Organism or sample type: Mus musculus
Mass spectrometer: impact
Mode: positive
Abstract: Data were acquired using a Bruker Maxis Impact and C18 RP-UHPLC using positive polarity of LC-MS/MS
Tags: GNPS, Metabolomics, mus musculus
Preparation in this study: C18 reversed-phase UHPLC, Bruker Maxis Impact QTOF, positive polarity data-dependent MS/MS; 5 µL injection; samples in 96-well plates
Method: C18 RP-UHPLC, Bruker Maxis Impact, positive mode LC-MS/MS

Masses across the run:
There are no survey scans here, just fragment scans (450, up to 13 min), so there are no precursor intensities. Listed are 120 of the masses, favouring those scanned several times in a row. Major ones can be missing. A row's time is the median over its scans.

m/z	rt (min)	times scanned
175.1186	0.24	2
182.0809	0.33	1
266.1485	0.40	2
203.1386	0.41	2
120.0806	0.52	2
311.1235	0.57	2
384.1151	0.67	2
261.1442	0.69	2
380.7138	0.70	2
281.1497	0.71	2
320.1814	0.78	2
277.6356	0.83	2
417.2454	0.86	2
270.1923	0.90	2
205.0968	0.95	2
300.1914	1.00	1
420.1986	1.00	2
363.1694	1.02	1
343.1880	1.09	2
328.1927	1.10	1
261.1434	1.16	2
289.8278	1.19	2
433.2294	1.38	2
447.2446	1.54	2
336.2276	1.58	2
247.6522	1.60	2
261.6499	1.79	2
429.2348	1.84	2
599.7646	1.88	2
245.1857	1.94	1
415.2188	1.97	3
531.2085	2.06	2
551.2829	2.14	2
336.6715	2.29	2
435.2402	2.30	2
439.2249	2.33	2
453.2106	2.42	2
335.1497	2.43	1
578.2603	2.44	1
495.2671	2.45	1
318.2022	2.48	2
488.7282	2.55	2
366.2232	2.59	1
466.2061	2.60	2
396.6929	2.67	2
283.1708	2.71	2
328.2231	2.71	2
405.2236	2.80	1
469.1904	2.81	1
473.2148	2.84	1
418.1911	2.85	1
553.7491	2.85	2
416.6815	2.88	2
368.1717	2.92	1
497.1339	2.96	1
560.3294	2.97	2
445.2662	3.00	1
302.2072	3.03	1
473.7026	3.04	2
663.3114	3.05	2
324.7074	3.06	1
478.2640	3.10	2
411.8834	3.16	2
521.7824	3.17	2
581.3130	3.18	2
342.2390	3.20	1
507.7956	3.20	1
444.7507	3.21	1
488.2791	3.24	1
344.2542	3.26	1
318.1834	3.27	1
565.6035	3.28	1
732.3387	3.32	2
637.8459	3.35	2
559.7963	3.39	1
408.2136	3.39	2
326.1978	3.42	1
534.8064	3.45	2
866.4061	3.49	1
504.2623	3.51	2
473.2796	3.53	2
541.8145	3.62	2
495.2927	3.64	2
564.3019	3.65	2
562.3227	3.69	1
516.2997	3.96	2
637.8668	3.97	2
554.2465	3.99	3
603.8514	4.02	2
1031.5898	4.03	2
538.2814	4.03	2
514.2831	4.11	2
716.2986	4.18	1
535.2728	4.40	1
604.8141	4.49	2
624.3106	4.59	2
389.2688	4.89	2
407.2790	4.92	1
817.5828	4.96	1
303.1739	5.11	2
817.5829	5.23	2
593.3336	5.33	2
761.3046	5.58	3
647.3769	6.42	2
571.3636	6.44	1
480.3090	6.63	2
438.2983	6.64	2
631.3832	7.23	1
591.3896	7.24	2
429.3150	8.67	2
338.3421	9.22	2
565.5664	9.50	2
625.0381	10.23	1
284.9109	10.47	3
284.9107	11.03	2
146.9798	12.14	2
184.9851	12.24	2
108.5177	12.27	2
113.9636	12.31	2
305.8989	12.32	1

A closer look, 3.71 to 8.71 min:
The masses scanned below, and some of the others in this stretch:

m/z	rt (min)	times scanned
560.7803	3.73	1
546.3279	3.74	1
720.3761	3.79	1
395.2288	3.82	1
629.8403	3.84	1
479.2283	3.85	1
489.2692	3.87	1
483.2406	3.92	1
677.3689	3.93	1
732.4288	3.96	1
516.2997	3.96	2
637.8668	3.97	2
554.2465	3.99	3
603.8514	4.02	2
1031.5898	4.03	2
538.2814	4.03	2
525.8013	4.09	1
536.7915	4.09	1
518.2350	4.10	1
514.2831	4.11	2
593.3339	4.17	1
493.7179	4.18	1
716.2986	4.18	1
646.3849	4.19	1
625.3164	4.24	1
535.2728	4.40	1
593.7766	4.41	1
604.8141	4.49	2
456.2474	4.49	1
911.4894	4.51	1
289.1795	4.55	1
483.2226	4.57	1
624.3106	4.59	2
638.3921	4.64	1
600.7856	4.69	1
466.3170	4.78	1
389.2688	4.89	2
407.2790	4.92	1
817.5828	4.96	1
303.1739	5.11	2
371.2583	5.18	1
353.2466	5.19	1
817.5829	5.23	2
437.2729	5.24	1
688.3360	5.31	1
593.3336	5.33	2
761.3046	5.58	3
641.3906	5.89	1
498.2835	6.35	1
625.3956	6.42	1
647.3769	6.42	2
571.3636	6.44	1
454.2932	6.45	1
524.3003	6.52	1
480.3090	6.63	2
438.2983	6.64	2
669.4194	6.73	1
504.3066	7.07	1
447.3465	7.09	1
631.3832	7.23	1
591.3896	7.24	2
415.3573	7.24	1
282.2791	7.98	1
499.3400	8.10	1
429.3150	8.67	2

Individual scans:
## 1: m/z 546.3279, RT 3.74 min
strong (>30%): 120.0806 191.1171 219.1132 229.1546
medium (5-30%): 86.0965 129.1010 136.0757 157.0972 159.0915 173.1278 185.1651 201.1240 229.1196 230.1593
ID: Ion C28H44N5O6+, likely [M+H]+ of C28H43N5O6; structure open. Likely class: Polypeptides.
Peak formulas, by exact mass:
- 86.0965 C5H12N+
- 136.0757 C8H10NO+
- 157.0972 C7H13N2O2+
- 159.0915 C10H11N2+
- 173.1278 C8H17N2O2+
- 185.1651 C10H21N2O+
- 191.1171 C11H15N2O+
- 201.1240 C9H17N2O3+
- 219.1132 C12H15N2O2+
- 229.1546 C11H21N2O3+

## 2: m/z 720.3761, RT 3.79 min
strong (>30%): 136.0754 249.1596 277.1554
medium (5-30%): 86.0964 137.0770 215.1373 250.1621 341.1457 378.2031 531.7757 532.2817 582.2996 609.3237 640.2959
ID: Fragments with one fitting formula: 136.0754 C8H10NO+, 86.0964 C5H12N+.

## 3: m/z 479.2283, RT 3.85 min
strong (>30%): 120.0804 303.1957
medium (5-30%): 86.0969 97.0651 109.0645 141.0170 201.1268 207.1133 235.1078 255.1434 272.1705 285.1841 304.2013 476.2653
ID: Mass differences fit C6H8O6 to 303.1957. Fragments with one fitting formula: 109.0645 C7H9O+, 97.0651 C6H9O+, 86.0969 C5H12N+.

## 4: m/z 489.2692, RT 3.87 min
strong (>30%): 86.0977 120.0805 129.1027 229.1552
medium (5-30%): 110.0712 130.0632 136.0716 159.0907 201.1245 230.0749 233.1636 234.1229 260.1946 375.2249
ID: Fragments with one fitting formula: 110.0712 C5H8N3+.

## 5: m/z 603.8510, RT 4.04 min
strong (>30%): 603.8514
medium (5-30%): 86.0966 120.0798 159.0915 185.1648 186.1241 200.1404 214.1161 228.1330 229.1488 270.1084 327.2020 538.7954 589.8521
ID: Fragments with one fitting formula: 159.0915 C10H11N2+, 86.0966 C5H12N+.

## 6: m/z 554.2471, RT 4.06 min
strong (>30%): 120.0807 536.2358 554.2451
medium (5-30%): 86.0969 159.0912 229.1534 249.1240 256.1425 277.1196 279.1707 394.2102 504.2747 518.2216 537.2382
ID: Mass differences fit H2O to 536.2358. Fragments with one fitting formula: 159.0912 C10H11N2+, 86.0969 C5H12N+.

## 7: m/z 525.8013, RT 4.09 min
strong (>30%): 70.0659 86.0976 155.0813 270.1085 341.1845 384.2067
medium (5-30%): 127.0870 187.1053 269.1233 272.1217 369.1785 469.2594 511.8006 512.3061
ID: Fragments with one fitting formula: 155.0813 C7H11N2O2+, 127.0870 C6H11N2O+.

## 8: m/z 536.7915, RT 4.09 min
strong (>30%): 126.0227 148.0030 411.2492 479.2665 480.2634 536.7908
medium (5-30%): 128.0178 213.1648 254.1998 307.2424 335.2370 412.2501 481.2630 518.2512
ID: Unknown.

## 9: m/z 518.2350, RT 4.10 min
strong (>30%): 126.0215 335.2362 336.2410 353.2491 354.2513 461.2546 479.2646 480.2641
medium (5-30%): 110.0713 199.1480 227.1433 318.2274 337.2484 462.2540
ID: Fragments with one fitting formula: 110.0713 C5H8N3+.

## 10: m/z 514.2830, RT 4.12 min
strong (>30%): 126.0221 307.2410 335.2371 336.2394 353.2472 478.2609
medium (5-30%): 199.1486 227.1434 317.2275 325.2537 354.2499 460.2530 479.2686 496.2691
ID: Tentatively 7-oxo-taurodeoxycholate, CC(CCC(=O)NCCS(=O)(=O)O)C1CCC2C3C(=O)CC4CC(O)CCC4(C)C3CC(O)C12C (C26H43NO7S, [M+H]+).
Structure candidates for C26H43NO7S [M+H]+, most likely first:
- 67% 7-oxo-taurodeoxycholate, CC(CCC(=O)NCCS(=O)(=O)O)C1CCC2C3C(=O)CC4CC(O)CCC4(C)C3CC(O)C12C
- 33% other
Peak formulas, by exact mass:
- 126.0221 C2H8NO3S+
- 199.1486 C15H19+
- 227.1434 C16H19O+
- 307.2410 C23H31+
- 335.2371 C24H31O+
- 353.2472 C24H33O2+
- 460.2530 C26H38NO4S+
- 478.2609 C26H40NO5S+
- 479.2686 C26H41NO5S+•

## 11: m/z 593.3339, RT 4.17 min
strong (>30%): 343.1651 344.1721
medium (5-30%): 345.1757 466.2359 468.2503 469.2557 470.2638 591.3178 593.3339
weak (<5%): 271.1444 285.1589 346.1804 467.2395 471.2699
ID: Ion C33H45N4O6+, likely [M+H]+ of C33H44N4O6; structure open. Likely class: Tetrapyrroles and derivatives.
Structure candidates for C33H44N4O6 [M+H]+, most likely first:
- 16% CCC1=C(C)C(Cc2[nH]c(C=C3N=C(CC4NC(=O)C(C)C4CC)C(C)=C3CCC(=O)O)c(CCC(=O)O)c2C)NC1=O (in silico)
- 84% other
Peak formulas, by exact mass:
- 343.1651 C19H23N2O4+
- 344.1721 C19H24N2O4+•
- 466.2359 C31H32NO3+
- 469.2557 C26H35N3O5+•
- 470.2638 C26H36N3O5+
- 593.3339 C33H45N4O6+ precursor

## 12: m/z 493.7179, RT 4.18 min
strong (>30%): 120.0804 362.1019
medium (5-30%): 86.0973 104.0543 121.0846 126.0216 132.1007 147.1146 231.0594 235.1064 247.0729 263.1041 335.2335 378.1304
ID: Unknown.

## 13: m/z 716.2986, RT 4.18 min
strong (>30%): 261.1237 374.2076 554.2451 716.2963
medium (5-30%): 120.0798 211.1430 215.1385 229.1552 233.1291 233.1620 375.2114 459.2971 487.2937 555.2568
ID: Mass differences fit C6H10O5 to 554.2451.

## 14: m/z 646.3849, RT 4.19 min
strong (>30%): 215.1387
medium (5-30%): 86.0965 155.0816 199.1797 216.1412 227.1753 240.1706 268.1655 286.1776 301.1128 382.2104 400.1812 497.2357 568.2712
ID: Fragments with one fitting formula: 155.0816 C7H11N2O2+, 86.0965 C5H12N+.

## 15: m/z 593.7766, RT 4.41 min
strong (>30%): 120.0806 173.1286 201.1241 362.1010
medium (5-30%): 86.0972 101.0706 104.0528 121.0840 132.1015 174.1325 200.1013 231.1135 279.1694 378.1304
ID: Fragments with one fitting formula: 173.1286 C8H17N2O2+, 132.1015 C6H14NO2+, 101.0706 C4H9N2O+.

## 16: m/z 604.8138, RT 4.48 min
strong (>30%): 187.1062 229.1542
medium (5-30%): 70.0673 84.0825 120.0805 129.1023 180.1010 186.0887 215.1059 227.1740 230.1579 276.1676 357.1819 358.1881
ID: No confident match or formula.

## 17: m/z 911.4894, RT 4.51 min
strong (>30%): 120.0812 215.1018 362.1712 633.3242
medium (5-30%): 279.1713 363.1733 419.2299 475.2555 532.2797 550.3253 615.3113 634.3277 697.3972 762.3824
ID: Ion C45H67N8O12+, likely [M+H]+ of C45H66N8O12; structure open.
Peak formulas, by exact mass:
- 215.1018 C9H15N2O4+
- 532.2797 C31H38N3O5+
- 697.3972 C41H53N4O6+

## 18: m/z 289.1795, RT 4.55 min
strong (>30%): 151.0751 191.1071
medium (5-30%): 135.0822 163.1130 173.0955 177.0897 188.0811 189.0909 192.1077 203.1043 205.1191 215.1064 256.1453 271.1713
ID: Ion C18H25O3+, likely [M+H]+ of C18H24O3; structure open.
Peak formulas, by exact mass:
- 151.0751 C9H11O2+
- 173.0955 C12H13O+
- 189.0909 C12H13O2+
- 191.1071 C12H15O2+
- 215.1064 C14H15O2+
- 256.1453 C17H20O2+•

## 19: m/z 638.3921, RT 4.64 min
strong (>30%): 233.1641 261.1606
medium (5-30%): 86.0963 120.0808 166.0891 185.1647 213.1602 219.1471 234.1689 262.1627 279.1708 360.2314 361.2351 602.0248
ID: Ion C35H52N5O6+, likely [M+H]+ of C35H51N5O6; structure open. Likely class: Carboxylic acids and derivatives.
Structure candidates for C35H51N5O6 [M+H]+, most likely first:
- 4% CC(C)CC(NC(=O)C(N)Cc1ccccc1)C(=O)NC(C(=O)NC(CC(C)C)C(=O)NC(Cc1ccccc1)C(=O)O)C(C)C (in silico)
- 4% CCC(C)C(NC(=O)C(N)Cc1ccccc1)C(=O)NC(C(=O)NC(CC(C)C)C(=O)NC(Cc1ccccc1)C(=O)O)C(C)C (in silico)
- 3% CCC(C)C(NC(=O)C(N)Cc1ccccc1)C(=O)NC(C(=O)NC(C(=O)NC(Cc1ccccc1)C(=O)O)C(C)CC)C(C)C (in silico)
- 89% other
Peak formulas, by exact mass:
- 86.0963 C5H12N+
- 185.1647 C10H21N2O+
- 213.1602 C11H21N2O2+
- 233.1641 C14H21N2O+
- 261.1606 C15H21N2O2+
- 279.1708 C15H23N2O3+
- 360.2314 C25H30NO+

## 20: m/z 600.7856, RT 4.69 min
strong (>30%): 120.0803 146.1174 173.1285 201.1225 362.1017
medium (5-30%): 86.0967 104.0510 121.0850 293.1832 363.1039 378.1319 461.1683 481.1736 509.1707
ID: Fragments with one fitting formula: 173.1285 C8H17N2O2+, 146.1174 C7H16NO2+, 86.0967 C5H12N+.

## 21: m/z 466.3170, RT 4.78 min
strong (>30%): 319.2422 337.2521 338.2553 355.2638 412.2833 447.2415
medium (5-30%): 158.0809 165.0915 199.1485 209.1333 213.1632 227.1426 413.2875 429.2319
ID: [M+H]+ of C26H43NO6, probably glycocholic acid, CC(CCC(=O)NCC(=O)O)C1CCC2C3C(O)CC4CC(O)CCC4(C)C3CC(O)C12C.
Structure candidates for C26H43NO6 [M+H]+, most likely first:
- 84% glycocholic acid, CC(CCC(=O)NCC(=O)O)C1CCC2C3C(O)CC4CC(O)CCC4(C)C3CC(O)C12C
- 16% other
Peak formulas, by exact mass:
- 158.0809 C7H12NO3+
- 165.0915 C10H13O2+
- 199.1485 C15H19+
- 209.1333 C16H17+
- 213.1632 C16H21+
- 227.1426 C16H19O+
- 319.2422 C24H31+
- 337.2521 C24H33O+
- 355.2638 C24H35O2+
- 412.2833 C26H38NO3+

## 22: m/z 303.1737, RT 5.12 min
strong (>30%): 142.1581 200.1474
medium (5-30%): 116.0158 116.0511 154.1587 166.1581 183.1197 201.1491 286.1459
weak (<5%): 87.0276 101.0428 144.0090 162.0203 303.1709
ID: Likely 2-[(2-octyl-1,3-thiazolidine-4-carbonyl)amino]acetic acid, CCCCCCCCC1NC(C(=O)NCC(=O)O)CS1 or a close isomer (C14H26N2O3S, [M+H]+).
Peak formulas, by exact mass:
- 101.0428 C5H9S+
- 116.0158 C4H6NOS+
- 142.1581 C9H20N+
- 154.1587 C10H20N+
- 166.1581 C11H20N+
- 183.1197 C11H19S+
- 200.1474 C11H22NS+
- 286.1459 C14H24NO3S+
- 303.1709 C14H27N2O3S+ precursor

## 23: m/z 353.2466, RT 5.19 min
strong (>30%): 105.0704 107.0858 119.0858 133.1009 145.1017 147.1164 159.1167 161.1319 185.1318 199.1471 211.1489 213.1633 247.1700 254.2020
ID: Tentative composition C24H33O2+. A better scan would help confirm this.
Peak formulas, by exact mass:
- 105.0704 C8H9+
- 107.0858 C8H11+
- 119.0858 C9H11+
- 133.1009 C10H13+
- 145.1017 C11H13+
- 147.1164 C11H15+
- 159.1167 C12H15+
- 161.1319 C12H17+
- 185.1318 C14H17+
- 199.1471 C15H19+
- 211.1489 C16H19+
- 213.1633 C16H21+
- 247.1700 C16H23O2+
- 254.2020 C19H26+•

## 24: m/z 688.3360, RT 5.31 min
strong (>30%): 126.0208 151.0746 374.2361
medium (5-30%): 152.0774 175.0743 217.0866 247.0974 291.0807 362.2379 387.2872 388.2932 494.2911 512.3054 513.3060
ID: Tentative composition C33H54NO12S+.
Structure candidates for C33H53NO12S [M+H]+, most likely first:
- 11% Cc1c(OC2OC(C(=O)O)C(O)C(O)C2O)cc2c(c1C)OC(C)(CCCC(C)CCCC(C)CCC(=O)NCCS(=O)(=O)O)CC2 (in silico)
- 89% other
Peak formulas, by exact mass:
- 151.0746 C9H11O2+
- 175.0743 C11H11O2+
- 217.0866 C13H13O3+
- 374.2361 C19H36NO4S+
- 513.3060 C27H45O9+

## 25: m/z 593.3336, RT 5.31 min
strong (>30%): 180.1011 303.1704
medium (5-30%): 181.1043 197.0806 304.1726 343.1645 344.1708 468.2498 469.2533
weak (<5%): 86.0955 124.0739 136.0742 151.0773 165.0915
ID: Tentatively Urobilinogen, CCC1=C(C)C(Cc2[nH]c(Cc3[nH]c(CC4NC(=O)C(C)=C4CC)c(C)c3CCC(=O)O)c(CCC(=O)O)c2C)NC1=O (C33H44N4O6, [M+H]+).
Structure candidates for C33H44N4O6 [M+H]+, most likely first:
- 64% Urobilinogen, CCC1=C(C)C(Cc2[nH]c(Cc3[nH]c(CC4NC(=O)C(C)=C4CC)c(C)c3CCC(=O)O)c(CCC(=O)O)c2C)NC1=O
- 6% CCC1=C(C)C(Cc2[nH]c(Cc3[nH]c(CC4NC(=O)C(CC)=C4C)c(C)c3CCC(=O)O)c(CCC(=O)O)c2C)NC1=O
- 30% other
Peak formulas, by exact mass:
- 180.1011 C10H14NO2+
- 197.0806 C10H13O4+
- 303.1704 C17H23N2O3+
- 343.1645 C19H23N2O4+
- 468.2498 C26H34N3O5+

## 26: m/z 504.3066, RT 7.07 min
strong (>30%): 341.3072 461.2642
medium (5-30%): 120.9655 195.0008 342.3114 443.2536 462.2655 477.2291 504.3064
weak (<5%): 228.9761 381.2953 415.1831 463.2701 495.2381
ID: A weak lead: LPE 18:0, C23H48NO7P, [M+Na]+. A better scan would help confirm this.
Peak formulas, by exact mass:
- 443.2536 C21H41NaO6P+
- 461.2642 C21H43NaO7P+
- 504.3064 C23H48NNaO7P+ precursor

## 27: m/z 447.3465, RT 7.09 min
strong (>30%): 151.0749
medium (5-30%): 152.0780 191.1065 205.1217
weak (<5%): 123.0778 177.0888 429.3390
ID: Tentatively 13'-Carboxy-gamma-tocopherol, Cc1c(O)cc2c(c1C)OC(C)(CCCC(C)CCCC(C)CCCC(C)C(=O)O)CC2 or a related isomer (C28H46O4, [M+H]+).
Structure candidates for C28H46O4 [M+H]+, most likely first:
- 44% 13'-Carboxy-gamma-tocopherol, Cc1c(O)cc2c(c1C)OC(C)(CCCC(C)CCCC(C)CCCC(C)C(=O)O)CC2
- 11% CC1=C(C)C(=O)C(CCC(C)CCCC(C)CCCC(C)CCCC(C)C(=O)O)=CC1=O
- 3% COc1cc(C)c2c(c1)CCC(C)(CCCC(C)CCCC(C)CCCC(C)C(=O)O)O2
- 42% other
Peak formulas, by exact mass:
- 151.0749 C9H11O2+
- 191.1065 C12H15O2+
- 205.1217 C13H17O2+

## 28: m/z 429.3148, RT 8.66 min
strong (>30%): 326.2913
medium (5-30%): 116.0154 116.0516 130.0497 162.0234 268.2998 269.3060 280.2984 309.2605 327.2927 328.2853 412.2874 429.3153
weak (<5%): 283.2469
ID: Ion C23H45N2O3S+, likely [M+H]+ of C23H44N2O3S; structure open.
Structure candidates for C23H44N2O3S [M+H]+, most likely first:
- 10% CCCCCCCCCCCCCCCCCC1NC(C(=O)NCC(=O)O)CS1 (in silico)
- 7% CCCCCCCCC=CCCCCCCCCNC(CS)C(=O)NCC(=O)O (in silico)
- 83% other
Peak formulas, by exact mass:
- 116.0154 C4H6NOS+
- 130.0497 C5H8NO3+
- 268.2998 C18H38N+
- 309.2605 C20H37S+
- 328.2853 C19H38NO3+
- 412.2874 C23H42NO3S+
- 429.3153 C23H45N2O3S+ precursor

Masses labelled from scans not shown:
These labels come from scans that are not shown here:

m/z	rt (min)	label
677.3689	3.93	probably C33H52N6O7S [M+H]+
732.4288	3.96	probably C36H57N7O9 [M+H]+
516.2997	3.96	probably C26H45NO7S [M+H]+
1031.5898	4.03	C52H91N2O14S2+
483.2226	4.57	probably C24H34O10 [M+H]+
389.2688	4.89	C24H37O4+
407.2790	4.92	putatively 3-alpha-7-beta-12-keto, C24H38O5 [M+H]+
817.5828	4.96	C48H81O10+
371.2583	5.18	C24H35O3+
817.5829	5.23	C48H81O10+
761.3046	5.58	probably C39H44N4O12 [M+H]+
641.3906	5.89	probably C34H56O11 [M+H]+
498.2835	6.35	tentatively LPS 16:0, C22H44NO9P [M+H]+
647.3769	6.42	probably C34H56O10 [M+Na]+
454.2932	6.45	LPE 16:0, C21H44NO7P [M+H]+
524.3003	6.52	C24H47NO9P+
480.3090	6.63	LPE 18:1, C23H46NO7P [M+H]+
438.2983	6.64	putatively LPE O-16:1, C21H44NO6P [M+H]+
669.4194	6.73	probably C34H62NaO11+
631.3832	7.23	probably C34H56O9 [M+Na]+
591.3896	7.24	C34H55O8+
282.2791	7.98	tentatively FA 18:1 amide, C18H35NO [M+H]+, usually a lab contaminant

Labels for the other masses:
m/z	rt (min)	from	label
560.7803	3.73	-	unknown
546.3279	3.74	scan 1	probably C28H43N5O6 [M+H]+
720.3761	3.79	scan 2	unknown
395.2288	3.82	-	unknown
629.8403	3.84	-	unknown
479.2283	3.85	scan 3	unknown
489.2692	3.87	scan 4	unknown
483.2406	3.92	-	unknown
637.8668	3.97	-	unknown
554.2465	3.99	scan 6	unknown
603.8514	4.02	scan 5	unknown
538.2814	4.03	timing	probably [M+Na]+ of the molecule that gives 516.2997 (C26H45NO7S)
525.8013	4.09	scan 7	unknown
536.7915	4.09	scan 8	unknown
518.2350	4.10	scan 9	unknown
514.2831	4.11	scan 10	tentatively 7-oxo-taurodeoxycholate, C26H43NO7S [M+H]+
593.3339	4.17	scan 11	probably C33H44N4O6 [M+H]+
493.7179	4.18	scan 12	unknown
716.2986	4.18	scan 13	unknown
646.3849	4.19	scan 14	unknown
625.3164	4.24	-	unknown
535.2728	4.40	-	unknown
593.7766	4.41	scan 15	unknown
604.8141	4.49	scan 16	unknown
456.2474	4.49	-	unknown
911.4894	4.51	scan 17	probably C45H66N8O12 [M+H]+
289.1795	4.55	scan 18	probably C18H24O3 [M+H]+
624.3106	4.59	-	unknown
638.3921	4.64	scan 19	probably C35H51N5O6 [M+H]+
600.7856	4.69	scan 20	unknown
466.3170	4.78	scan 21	likely glycocholic acid, C26H43NO6 [M+H]+
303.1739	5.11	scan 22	likely 2-[(2-octyl-1,3-thiazolidine-4-carbonyl)amino]acetic acid or an isomer, C14H26N2O3S [M+H]+
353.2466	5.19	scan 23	tentatively C24H33O2+
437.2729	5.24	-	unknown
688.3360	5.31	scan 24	tentatively C33H54NO12S+
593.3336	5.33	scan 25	tentatively Urobilinogen, C33H44N4O6 [M+H]+
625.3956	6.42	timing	probably [M+H]+ of the molecule that gives 647.3769 (C34H56O10)
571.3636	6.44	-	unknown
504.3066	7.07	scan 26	tentatively LPE 18:0, C23H48NO7P [M+Na]+
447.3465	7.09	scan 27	tentatively 13'-Carboxy-gamma-tocopherol or an isomer, C28H46O4 [M+H]+
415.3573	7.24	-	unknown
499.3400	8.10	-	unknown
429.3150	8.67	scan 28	probably C23H44N2O3S [M+H]+

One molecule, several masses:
- At 3.96 min, 2 masses probably come from one molecule, C26H45NO7S: 516.2997 [M+H]+ and 538.2814 [M+Na]+.
- At 6.42 min, 2 masses probably come from one molecule, C34H56O10: 647.3769 [M+Na]+ and 625.3956 [M+H]+.